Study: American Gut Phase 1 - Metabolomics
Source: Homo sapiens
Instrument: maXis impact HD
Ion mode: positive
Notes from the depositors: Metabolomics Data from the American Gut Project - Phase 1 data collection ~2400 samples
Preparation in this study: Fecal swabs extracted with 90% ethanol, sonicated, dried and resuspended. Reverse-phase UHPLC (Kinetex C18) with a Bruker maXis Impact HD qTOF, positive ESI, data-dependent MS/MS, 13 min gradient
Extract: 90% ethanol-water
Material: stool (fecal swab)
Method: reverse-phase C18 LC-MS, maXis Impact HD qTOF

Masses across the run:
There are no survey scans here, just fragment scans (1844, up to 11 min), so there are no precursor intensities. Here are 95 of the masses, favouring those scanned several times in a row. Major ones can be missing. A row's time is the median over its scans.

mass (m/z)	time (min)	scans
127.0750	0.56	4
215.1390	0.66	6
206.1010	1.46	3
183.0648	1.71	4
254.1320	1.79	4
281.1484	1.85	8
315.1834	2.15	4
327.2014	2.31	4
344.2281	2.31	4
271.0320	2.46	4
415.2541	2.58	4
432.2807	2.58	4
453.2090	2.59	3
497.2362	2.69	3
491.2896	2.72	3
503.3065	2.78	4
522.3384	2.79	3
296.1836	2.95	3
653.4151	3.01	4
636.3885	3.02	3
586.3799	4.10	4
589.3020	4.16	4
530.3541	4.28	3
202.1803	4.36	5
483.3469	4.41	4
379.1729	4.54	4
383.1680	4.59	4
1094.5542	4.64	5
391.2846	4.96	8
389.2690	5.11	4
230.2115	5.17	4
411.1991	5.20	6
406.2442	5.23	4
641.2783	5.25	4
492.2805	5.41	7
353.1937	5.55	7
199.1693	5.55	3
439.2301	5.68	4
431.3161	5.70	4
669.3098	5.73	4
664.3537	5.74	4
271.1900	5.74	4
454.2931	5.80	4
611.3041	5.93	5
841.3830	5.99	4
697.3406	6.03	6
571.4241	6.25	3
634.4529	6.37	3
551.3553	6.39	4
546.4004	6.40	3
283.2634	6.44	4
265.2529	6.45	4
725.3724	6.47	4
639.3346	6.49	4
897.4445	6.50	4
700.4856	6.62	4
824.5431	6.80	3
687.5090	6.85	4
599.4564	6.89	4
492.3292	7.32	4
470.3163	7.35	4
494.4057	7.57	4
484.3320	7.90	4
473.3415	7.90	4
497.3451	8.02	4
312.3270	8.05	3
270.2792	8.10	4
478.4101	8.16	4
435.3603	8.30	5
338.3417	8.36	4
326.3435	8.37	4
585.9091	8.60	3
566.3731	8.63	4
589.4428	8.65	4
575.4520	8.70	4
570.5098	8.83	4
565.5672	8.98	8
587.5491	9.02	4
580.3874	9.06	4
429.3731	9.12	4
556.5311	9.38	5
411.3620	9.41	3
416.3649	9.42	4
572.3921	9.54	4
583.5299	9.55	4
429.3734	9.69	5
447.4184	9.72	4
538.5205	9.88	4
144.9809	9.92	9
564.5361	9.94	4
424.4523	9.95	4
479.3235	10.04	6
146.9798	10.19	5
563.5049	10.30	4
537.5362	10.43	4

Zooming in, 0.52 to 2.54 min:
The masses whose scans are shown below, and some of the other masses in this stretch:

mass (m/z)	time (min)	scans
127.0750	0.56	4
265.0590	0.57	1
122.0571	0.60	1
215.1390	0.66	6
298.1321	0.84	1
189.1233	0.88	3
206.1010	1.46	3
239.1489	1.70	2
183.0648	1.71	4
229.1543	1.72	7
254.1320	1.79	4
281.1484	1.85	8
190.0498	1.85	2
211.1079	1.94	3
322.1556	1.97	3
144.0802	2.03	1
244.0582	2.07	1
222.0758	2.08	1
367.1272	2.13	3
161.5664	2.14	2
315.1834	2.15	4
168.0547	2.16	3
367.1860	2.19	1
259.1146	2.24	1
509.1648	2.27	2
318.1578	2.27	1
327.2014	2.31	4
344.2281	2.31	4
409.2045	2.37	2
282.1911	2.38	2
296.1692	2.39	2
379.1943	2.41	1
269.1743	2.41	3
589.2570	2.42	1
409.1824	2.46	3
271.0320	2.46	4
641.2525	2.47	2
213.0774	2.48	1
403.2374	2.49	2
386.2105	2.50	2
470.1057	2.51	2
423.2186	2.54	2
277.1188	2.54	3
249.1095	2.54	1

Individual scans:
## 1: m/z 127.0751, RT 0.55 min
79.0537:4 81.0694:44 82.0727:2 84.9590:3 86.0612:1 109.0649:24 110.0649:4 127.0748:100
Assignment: Ion formula C7H11O2+; adduct and structure open.
Fragment ions: m/z 127.0748 precursor; m/z 109.0649 C7H9O+ (H2O lost); m/z 81.0694 C6H9+ (CH2O2 lost); m/z 79.0537 C6H7+ (CH4O2 lost)

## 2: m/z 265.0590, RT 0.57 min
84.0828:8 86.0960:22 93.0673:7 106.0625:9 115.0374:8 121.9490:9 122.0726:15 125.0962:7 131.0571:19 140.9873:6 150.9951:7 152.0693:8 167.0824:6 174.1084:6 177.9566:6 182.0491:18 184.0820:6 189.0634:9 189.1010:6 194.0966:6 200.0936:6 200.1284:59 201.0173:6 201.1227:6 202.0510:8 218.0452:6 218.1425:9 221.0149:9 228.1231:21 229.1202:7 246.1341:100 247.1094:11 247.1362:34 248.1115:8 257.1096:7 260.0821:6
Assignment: Small ions: 86.0960 C5H12N+. Commonly read as 86.0960 (leucine or isoleucine immonium), though other structures fit.

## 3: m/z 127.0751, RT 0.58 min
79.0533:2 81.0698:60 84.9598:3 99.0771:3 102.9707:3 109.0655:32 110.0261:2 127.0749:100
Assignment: Likely formula C7H10O2 ([M+H]+, ion C7H11O2+).
Fragment ions: m/z 127.0749 precursor; m/z 109.0655 C7H9O+ (H2O lost); m/z 81.0698 C6H9+ (CH2O2 lost)
Possible structures for C7H10O2 [M+H]+ (probability): 0.30 CC1CC(C)C(=O)C1=O; 0.11 1-Cyclohexene-1-carboxylic acid, O=C(O)C1=CCCCC1; 0.05 3,4-Dimethyl-1,2-cyclopentanedione, CC1CC(=O)C(=O)C1C; 0.05 3-Methyl-1,2-cyclohexanedione, CC1CCCC(=O)C1=O; 0.03 3,3-dimethylcyclopentane-1,2-dione, CC1(C)CCC(=O)C1=O; 0.46 none of these

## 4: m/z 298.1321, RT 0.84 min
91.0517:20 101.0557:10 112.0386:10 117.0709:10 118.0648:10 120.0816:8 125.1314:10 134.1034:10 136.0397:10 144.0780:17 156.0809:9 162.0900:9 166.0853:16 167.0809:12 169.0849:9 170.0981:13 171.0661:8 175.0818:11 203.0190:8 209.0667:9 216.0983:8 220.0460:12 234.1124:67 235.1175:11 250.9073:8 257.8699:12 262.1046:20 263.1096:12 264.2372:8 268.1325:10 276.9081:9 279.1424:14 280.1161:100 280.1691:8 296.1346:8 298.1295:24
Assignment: Small ions: 156.0809 C11H10N+, 125.1314 C9H17+, 118.0648 C8H8N+, 112.0386 C5H6NO2+.

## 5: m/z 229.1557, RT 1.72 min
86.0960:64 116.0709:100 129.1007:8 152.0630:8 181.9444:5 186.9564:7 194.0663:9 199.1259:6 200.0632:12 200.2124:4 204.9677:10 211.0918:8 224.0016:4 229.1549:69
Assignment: Likely formula C11H20N2O3 ([M+H]+, ion C11H21N2O3+). Likely class: Carboxylic acids and derivatives.
Fragment ions: m/z 229.1549 precursor; m/z 116.0709 C5H10NO2+ (C6H11NO lost); m/z 86.0960 C5H12N+ (C6H9NO3 lost)
Possible structures for C11H20N2O3 [M+H]+ (probability): 0.34 Leucylproline, CC(C)CC(N)C(=O)N1CCCC1C(=O)O; 0.15 H-Ile-Pro-OH, CCC(C)C(N)C(=O)N1CCCC1C(=O)O; 0.51 none of these

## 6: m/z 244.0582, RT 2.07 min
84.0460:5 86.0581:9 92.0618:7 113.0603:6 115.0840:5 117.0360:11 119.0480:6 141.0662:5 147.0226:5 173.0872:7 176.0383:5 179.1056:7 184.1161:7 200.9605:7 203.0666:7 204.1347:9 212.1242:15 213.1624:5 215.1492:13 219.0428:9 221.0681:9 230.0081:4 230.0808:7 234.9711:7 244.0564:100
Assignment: Ion formula probably C11H11NNaO4+. Another ion of the same compound would help confirm this.

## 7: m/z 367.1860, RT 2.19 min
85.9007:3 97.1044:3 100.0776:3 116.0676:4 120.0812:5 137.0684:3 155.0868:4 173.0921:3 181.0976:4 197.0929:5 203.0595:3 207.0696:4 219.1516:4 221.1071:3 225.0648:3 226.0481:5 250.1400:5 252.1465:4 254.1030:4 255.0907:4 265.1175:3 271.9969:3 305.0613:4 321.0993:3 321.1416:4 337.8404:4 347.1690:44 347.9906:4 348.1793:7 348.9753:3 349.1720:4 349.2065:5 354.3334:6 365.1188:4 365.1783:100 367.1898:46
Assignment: Ion formula probably C18H27N2O6+. This scan alone may not settle the call. Some main peaks are unassigned, so the spectrum may be mixed.

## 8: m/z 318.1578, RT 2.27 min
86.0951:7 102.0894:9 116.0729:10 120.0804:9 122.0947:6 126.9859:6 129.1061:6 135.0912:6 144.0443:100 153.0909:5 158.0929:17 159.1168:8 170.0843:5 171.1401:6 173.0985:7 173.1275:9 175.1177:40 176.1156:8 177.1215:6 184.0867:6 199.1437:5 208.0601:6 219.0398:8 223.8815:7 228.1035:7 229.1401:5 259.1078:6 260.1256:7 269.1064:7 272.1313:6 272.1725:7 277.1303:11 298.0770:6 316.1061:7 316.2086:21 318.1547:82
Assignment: Small ions: 159.1168 C12H15+, 135.0912 C8H11N2+, 120.0804 C8H10N+.

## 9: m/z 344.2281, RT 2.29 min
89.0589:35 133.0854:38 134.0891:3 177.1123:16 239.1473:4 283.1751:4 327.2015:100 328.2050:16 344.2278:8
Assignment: heptaethylene glycol, OCCOCCOCCOCCOCCOCCOCCO; C14H30O8, [M+NH4]+. No standard was run. Likely class: Organooxygen compounds.
Fragment ions: m/z 344.2278 precursor; m/z 327.2015 C14H31O8+ (NH3 lost); m/z 177.1123 C8H17O4+ from *CCOCCOCCOCCO; m/z 89.0589 C4H9O2+ from *CCOCCO
Possible structures for C14H30O8 [M+NH4]+ (probability): 0.97 heptaethylene glycol, OCCOCCOCCOCCOCCOCCOCCO; 0.03 none of these

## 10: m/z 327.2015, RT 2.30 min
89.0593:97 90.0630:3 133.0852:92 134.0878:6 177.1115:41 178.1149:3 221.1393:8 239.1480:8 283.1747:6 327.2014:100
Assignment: Elutes with scan 9, and together they fit one molecule, C14H30O8, as [M+NH4]+ there and [M+H]+ here. So this ion is probably C14H31O8+.
Fragment ions: m/z 327.2014 precursor; m/z 283.1747 C12H27O7+ (C2H4O lost); m/z 239.1480 C10H23O6+ (C4H8O2 lost); m/z 221.1393 C10H21O5+ (C4H10O3 lost); m/z 177.1115 C8H17O4+ (C6H14O4 lost); m/z 89.0593 C4H9O2+

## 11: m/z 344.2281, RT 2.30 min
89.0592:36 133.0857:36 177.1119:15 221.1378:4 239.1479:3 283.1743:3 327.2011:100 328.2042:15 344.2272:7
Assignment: heptaethylene glycol, OCCOCCOCCOCCOCCOCCOCCO; C14H30O8, [M+NH4]+. No standard was run. Likely class: Organooxygen compounds.
Fragment ions: m/z 344.2272 precursor; m/z 327.2011 C14H31O8+ (NH3 lost); m/z 177.1119 C8H17O4+ from *CCOCCOCCOCCO; m/z 89.0592 C4H9O2+ from *CCOCCO
Possible structures for C14H30O8 [M+NH4]+ (probability): 0.97 heptaethylene glycol, OCCOCCOCCOCCOCCOCCOCCO; 0.03 none of these

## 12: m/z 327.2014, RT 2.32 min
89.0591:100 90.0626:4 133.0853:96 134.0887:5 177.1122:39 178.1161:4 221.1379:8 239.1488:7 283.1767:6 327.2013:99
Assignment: Elutes with scan 9, and the two masses fit one molecule, C14H30O8, as [M+NH4]+ there and [M+H]+ here. The ion is then C14H31O8+.
Fragment ions: m/z 327.2013 precursor; m/z 239.1488 C10H23O6+ (C4H8O2 lost); m/z 221.1379 C10H21O5+ (C4H10O3 lost); m/z 177.1122 C8H17O4+ (C6H14O4 lost); m/z 89.0591 C4H9O2+

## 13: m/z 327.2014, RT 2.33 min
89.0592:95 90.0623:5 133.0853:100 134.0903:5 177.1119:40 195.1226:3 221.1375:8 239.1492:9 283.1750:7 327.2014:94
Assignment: Elutes with scan 9, and together they fit one molecule, C14H30O8, as [M+NH4]+ there and [M+H]+ here. So this ion is probably C14H31O8+.
Fragment ions: m/z 327.2014 precursor; m/z 283.1750 C12H27O7+ (C2H4O lost); m/z 239.1492 C10H23O6+ (C4H8O2 lost); m/z 221.1375 C10H21O5+ (C4H10O3 lost); m/z 177.1119 C8H17O4+ (C6H14O4 lost); m/z 89.0592 C4H9O2+

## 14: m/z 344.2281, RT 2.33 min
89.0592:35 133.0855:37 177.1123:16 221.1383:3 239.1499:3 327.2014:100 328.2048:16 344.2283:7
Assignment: heptaethylene glycol, OCCOCCOCCOCCOCCOCCOCCO; C14H30O8, [M+NH4]+. No standard was run. Likely class: Organooxygen compounds.
Fragment ions: m/z 344.2283 precursor; m/z 327.2014 C14H31O8+ (NH3 lost); m/z 177.1123 C8H17O4+ from *CCOCCOCCOCCO; m/z 89.0592 C4H9O2+ from *CCOCCO
Possible structures for C14H30O8 [M+NH4]+ (probability): 0.97 heptaethylene glycol, OCCOCCOCCOCCOCCOCCOCCO; 0.03 none of these

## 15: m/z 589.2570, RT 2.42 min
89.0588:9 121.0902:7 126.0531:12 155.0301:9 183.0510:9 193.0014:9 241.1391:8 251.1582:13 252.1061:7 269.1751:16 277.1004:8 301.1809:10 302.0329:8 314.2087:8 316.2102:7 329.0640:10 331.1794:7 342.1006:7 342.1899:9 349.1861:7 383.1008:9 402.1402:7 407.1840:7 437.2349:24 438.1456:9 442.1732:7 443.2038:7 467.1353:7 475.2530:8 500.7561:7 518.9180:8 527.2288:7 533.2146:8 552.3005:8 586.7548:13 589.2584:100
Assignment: Small ions: 89.0588 C4H9O2+. Commonly read as 89.0588 (polyethylene glycol unit), though other structures fit.

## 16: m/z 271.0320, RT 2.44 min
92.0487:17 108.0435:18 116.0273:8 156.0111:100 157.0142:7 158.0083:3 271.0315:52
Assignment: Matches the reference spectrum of sulfamethizole. Formula C9H10N4O2S2, ion [M+H]+, structure Cc1nnc(NS(=O)(=O)c2ccc(N)cc2)s1. Class: Benzenoids / Benzene and substituted derivatives.
Fragment ions: m/z 271.0315 precursor; m/z 158.0083 C6H8NS2+ (C3H3N3O2 lost); m/z 156.0111 C6H6NO2S+ from *S(=O)(=O)c1ccc(N)cc1; m/z 116.0273 C3H6N3S+ (C6H5NO2S lost); m/z 108.0435 C6H6NO+ (C3H5N3OS2 lost); m/z 92.0487 C6H6N+ from *c1ccc(N)cc1

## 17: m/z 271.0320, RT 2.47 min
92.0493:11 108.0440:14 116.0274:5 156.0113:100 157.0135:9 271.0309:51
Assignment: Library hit: sulfamethizole; C9H10N4O2S2; [M+H]+; Cc1nnc(NS(=O)(=O)c2ccc(N)cc2)s1. Regioisomers cannot be ruled out by MS2. Belongs to Benzenoids > Benzene and substituted derivatives.
Fragment ions: m/z 271.0309 precursor; m/z 156.0113 C6H6NO2S+ from *S(=O)(=O)c1ccc(N)cc1; m/z 116.0274 C3H6N3S+ (C6H5NO2S lost); m/z 108.0440 C6H6NO+ (C3H5N3OS2 lost); m/z 92.0493 C6H6N+ from *c1ccc(N)cc1

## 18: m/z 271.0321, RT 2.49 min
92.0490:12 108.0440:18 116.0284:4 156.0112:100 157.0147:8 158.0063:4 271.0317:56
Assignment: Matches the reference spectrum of sulfamethizole. Formula C9H10N4O2S2, ion [M+H]+, structure Cc1nnc(NS(=O)(=O)c2ccc(N)cc2)s1. (Benzenoids / Benzene and substituted derivatives).
Fragment ions: m/z 271.0317 precursor; m/z 156.0112 C6H6NO2S+ from *S(=O)(=O)c1ccc(N)cc1; m/z 116.0284 C3H6N3S+ (C6H5NO2S lost); m/z 108.0440 C6H6NO+ (C3H5N3OS2 lost); m/z 92.0490 C6H6N+ from *c1ccc(N)cc1

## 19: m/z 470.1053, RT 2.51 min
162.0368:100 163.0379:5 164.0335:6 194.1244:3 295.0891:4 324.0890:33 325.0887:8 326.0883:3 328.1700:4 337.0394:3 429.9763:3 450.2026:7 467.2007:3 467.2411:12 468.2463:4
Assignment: Tentative formulas, best first: C21H21NNaO10+ 0.25.

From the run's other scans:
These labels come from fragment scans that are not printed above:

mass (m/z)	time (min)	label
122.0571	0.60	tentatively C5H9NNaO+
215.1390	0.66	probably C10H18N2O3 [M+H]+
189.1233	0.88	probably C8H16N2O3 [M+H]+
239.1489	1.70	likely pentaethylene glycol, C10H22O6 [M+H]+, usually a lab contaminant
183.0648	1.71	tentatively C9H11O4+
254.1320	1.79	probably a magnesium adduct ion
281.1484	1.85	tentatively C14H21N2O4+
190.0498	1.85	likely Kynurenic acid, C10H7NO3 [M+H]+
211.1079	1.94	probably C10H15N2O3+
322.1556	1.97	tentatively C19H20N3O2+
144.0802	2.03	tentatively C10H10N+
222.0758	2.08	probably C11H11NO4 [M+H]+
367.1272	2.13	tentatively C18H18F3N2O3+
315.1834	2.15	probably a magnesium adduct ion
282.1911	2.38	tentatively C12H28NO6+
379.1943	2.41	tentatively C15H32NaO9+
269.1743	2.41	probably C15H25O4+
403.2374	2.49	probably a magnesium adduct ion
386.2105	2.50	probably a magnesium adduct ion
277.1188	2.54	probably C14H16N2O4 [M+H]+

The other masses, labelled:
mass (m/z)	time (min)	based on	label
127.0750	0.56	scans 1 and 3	probably C7H10O2 [M+H]+
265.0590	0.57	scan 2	unlabelled
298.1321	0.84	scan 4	unlabelled
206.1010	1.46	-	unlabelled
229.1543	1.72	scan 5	probably C11H20N2O3 [M+H]+
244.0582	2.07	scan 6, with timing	probably [M+Na]+ of the molecule that gives 222.0758 (C11H11NO4)
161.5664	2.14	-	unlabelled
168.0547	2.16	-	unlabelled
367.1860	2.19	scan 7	tentatively C18H27N2O6+ (the spectrum may be mixed)
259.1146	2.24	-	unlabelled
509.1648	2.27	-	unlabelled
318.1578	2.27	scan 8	unlabelled
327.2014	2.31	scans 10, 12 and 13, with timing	probably [M+H]+ of the molecule that gives 344.2281 (heptaethylene glycol), usually a lab contaminant
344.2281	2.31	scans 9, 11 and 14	heptaethylene glycol, C14H30O8 [M+NH4]+, usually a lab contaminant
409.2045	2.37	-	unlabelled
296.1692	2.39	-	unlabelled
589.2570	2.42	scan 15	unlabelled
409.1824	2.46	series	probably an ethoxylated polymer, one of a series with steps of C2H4O
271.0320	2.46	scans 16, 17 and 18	putatively sulfamethizole, C9H10N4O2S2 [M+H]+, often an added standard
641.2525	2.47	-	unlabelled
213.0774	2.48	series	probably an ethoxylated polymer, one of a series with steps of C2H4O
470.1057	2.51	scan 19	unlabelled
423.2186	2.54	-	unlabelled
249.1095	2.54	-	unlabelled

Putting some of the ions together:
- At 2.08 min, 2 masses probably come from one molecule, C11H11NO4: 222.0758 [M+H]+ and 244.0582 [M+Na]+.
- At 2.31 min, 2 masses probably come from one molecule, heptaethylene glycol (C14H30O8), usually a lab contaminant: 344.2281 [M+NH4]+ and 327.2014 [M+H]+.